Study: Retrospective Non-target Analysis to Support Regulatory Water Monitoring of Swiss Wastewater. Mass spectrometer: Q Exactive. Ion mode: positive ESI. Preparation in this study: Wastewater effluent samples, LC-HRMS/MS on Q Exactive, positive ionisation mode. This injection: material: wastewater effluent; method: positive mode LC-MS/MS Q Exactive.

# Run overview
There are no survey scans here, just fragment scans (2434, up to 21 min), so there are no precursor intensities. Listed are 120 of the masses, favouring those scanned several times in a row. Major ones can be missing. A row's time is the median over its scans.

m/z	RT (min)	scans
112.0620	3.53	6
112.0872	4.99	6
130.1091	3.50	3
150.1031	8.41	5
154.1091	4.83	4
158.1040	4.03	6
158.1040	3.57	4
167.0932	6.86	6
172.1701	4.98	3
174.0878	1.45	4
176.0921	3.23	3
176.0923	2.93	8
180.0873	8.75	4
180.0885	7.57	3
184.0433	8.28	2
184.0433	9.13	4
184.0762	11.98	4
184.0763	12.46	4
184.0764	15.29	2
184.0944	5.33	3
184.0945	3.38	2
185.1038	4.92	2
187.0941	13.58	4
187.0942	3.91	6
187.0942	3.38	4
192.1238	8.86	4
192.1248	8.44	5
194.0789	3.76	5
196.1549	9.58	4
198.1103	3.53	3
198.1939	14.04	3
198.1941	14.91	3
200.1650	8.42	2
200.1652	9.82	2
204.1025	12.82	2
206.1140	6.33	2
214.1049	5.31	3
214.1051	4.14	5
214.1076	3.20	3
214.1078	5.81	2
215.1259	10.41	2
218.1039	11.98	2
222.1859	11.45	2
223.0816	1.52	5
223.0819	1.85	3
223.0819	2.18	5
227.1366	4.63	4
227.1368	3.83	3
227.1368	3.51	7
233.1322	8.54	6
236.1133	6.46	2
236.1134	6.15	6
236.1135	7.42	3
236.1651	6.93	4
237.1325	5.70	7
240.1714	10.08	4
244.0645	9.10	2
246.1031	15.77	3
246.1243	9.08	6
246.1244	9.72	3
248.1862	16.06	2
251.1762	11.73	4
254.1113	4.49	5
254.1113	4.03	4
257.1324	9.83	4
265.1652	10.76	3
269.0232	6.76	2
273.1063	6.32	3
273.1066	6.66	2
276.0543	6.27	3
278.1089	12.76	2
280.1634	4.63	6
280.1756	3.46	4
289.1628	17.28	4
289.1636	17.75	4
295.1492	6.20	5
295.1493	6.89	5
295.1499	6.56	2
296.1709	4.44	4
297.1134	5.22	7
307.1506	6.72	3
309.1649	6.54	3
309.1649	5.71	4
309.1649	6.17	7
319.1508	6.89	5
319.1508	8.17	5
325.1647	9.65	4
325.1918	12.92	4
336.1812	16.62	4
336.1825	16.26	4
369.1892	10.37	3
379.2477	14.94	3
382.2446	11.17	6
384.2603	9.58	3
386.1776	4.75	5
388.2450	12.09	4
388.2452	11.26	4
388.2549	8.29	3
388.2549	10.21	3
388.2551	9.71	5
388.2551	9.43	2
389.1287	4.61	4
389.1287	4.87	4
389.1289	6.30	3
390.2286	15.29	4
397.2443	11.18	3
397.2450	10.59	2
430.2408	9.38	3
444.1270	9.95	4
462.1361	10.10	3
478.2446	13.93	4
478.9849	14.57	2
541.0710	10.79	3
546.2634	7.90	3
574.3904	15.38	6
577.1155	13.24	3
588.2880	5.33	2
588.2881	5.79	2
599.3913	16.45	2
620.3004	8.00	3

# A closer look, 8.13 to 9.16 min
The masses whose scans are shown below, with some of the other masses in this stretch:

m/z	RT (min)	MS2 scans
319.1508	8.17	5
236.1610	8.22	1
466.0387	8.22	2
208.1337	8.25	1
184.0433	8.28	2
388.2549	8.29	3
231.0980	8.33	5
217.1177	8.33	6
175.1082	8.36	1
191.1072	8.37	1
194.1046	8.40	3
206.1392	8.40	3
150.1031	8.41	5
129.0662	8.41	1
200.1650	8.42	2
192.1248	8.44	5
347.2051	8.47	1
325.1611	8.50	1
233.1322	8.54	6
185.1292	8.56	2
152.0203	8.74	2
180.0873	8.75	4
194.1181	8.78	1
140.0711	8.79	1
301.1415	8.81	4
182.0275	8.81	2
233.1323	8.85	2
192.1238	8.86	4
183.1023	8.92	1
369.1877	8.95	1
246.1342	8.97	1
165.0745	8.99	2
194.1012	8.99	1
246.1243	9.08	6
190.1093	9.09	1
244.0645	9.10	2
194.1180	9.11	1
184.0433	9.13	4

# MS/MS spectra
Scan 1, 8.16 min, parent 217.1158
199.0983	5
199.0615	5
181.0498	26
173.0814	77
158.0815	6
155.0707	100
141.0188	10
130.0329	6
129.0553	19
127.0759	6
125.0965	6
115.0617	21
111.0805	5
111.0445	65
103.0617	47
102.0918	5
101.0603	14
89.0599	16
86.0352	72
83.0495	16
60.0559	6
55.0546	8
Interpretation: Small ions: 102.0918 C5H12NO+, 89.0599 C4H9O2+. Often a marker: 89.0599 (polyethylene glycol unit); isomers are possible.

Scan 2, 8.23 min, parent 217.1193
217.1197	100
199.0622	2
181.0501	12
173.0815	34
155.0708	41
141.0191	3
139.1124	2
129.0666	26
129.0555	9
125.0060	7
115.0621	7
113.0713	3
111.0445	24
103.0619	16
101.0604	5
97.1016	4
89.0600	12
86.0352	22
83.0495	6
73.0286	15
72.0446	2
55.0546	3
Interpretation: Ion formula probably C9H17N2O4+. Confidence 0.84.

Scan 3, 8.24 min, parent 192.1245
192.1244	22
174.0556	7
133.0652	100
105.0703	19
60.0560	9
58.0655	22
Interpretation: Small ions: 58.0655 C3H8N+.

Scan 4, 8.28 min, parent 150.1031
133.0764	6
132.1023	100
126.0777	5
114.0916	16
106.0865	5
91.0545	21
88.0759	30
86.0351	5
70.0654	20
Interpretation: Small ions: 133.0764 C8H9N2+, 91.0545 C7H7+, 70.0654 C4H8N+. Often a marker: 91.0545 (benzyl or tropylium), 70.0654 (proline immonium); isomers are possible.

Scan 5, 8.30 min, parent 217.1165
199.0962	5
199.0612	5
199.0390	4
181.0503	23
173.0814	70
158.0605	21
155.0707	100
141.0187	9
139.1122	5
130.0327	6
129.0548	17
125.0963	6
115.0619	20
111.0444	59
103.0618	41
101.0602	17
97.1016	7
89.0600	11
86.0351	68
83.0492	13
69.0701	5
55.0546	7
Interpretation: Small ions: 129.0548 C6H9O3+, 89.0600 C4H9O2+, 83.0492 C5H7O+.

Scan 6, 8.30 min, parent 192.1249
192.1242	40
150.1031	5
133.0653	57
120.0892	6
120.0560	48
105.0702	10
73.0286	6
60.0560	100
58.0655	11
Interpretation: Small ions: 150.1031 C8H12N3+, 120.0560 C6H6N3+, 73.0286 C3H5O2+, 58.0655 C3H8N+.

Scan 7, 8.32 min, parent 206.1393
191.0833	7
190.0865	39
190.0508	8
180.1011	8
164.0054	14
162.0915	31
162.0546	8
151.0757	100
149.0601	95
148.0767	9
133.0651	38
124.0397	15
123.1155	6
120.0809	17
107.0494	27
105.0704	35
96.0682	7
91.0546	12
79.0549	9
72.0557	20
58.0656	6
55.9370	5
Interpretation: Small ions: 72.0557 C2H6N3+, 58.0656 C3H8N+.

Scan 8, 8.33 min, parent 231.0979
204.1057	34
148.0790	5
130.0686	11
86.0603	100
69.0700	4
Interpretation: Ion formula C9H15N2O5+; adduct and structure open. This scan alone may not settle the call. Confidence 0.95.

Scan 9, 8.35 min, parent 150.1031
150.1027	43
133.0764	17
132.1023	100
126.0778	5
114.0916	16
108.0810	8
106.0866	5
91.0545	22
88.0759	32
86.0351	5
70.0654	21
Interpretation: Precursor loses NH3 to 133.0764. Small ions: 133.0764 C8H9N2+, 108.0810 C7H10N+, 91.0545 C7H7+, 70.0654 C4H8N+. Often a marker: 91.0545 (benzyl or tropylium), 70.0654 (proline immonium); isomers are possible.

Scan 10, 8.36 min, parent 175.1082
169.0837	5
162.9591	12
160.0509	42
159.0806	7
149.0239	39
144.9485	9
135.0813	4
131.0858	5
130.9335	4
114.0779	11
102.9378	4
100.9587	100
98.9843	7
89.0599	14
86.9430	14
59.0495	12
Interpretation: Small ions: 89.0599 C4H9O2+, 59.0495 C3H7O+.

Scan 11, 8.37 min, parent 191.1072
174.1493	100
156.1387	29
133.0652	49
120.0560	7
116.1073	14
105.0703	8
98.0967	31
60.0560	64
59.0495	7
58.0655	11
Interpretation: Ion formula probably C12H15O2+. Another ion of the same compound would help confirm this. Much of the strong signal is not assigned to this ion.

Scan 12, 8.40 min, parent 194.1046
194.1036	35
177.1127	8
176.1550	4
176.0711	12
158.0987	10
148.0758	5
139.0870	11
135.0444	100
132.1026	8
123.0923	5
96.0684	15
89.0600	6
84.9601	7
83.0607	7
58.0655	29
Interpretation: Ion formula probably C8H12N5O+. This scan alone may not settle the call.

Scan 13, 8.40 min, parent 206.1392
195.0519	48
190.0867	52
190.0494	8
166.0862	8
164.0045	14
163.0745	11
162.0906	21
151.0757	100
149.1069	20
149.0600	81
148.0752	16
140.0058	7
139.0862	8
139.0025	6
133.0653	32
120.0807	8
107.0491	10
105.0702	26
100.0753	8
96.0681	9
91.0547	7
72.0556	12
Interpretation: Small ions: 72.0556 C2H6N3+.

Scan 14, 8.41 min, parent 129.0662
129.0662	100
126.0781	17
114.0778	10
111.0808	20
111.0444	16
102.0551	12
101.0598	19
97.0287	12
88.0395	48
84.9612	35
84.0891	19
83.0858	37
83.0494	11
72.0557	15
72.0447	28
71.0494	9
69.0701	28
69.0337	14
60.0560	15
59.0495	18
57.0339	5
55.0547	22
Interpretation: Ion formula C5H9N2O2+; adduct and structure open.

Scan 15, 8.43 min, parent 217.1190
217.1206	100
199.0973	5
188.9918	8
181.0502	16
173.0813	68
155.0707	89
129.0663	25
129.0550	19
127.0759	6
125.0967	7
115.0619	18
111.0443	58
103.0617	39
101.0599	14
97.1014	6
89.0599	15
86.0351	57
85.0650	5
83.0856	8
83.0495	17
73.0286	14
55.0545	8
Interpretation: Ranked ion formulas (unconfirmed): C9H17N2O4+ 0.24. Small ions: 173.0813 C8H13O4+, 155.0707 C8H11O3+, 129.0663 C5H9N2O2+, 129.0550 C6H9O3+, 111.0443 C6H7O2+.

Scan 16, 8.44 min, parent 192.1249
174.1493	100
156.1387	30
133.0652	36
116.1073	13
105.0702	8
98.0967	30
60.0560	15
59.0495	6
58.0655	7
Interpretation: Small ions: 116.1073 C6H14NO+, 98.0967 C6H12N+, 59.0495 C3H7O+, 58.0655 C3H8N+.

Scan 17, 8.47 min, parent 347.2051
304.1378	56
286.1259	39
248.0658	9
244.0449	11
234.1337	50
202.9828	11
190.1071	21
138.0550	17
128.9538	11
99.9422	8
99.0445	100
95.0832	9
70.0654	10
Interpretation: Small ions: 138.0550 C7H8NO2+, 99.0445 C5H7O2+, 70.0654 C4H8N+.

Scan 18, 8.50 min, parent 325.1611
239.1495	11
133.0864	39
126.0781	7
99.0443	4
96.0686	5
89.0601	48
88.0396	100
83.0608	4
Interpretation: Ranked ion formulas (unconfirmed): C12H25N2O8+ 0.29. Small ions: 133.0864 C6H13O3+, 89.0601 C4H9O2+, 88.0396 C3H6NO2+. Often a marker: 133.0864 (polyethylene glycol unit), 89.0601 (polyethylene glycol unit); isomers are possible.

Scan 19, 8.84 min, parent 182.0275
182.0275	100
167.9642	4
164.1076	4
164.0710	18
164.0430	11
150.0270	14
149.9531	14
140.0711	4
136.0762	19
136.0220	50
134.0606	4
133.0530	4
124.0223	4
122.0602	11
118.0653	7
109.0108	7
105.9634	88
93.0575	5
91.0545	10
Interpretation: Ion formula probably C8H8NO2S+.

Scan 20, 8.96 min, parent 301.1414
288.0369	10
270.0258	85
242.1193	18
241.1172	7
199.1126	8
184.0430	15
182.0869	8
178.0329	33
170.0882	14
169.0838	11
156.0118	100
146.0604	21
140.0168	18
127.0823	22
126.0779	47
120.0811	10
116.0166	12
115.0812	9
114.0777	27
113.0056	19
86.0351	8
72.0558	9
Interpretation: Small ions: 120.0811 C8H10N+, 72.0558 C2H6N3+.

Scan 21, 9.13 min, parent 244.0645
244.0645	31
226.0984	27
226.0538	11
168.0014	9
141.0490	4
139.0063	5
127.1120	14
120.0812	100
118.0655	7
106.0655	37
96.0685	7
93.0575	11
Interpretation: C10H14NO4S+; most likely C10H13NO4S as [M+H]+. No structure assigned. Confidence 0.73.

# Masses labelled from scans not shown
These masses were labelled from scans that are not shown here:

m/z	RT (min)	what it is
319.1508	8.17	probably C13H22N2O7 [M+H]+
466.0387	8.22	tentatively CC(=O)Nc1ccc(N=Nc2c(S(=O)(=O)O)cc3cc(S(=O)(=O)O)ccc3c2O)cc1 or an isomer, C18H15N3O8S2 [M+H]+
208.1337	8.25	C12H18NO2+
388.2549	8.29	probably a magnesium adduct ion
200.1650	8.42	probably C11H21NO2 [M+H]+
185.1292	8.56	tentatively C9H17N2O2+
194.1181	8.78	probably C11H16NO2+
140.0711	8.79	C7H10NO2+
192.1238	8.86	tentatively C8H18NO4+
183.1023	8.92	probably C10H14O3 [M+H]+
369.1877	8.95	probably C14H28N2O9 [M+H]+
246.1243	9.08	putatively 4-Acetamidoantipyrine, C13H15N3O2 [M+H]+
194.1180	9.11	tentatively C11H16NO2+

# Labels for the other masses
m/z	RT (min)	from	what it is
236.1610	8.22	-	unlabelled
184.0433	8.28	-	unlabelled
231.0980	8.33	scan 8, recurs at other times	probably C9H15N2O5+ (perhaps background, or a peak's tail)
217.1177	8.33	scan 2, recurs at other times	tentatively C9H17N2O4+ (perhaps background, or a peak's tail)
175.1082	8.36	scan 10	unlabelled
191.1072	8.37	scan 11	tentatively C12H15O2+ (the spectrum may be mixed)
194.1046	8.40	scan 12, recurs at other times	tentatively C8H12N5O+ (perhaps background, or a peak's tail)
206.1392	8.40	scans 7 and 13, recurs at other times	unlabelled (perhaps background, or a peak's tail)
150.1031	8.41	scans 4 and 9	unlabelled
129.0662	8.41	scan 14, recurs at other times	probably C5H9N2O2+ (perhaps background, or a peak's tail)
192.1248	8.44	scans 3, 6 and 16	unlabelled
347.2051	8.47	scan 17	unlabelled
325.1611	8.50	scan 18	unlabelled
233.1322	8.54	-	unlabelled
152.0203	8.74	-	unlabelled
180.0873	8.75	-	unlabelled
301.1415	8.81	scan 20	unlabelled
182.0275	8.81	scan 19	tentatively C8H8NO2S+
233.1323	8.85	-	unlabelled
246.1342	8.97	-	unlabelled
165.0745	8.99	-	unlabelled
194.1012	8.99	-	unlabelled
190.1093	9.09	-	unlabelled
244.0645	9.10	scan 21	probably C10H13NO4S [M+H]+
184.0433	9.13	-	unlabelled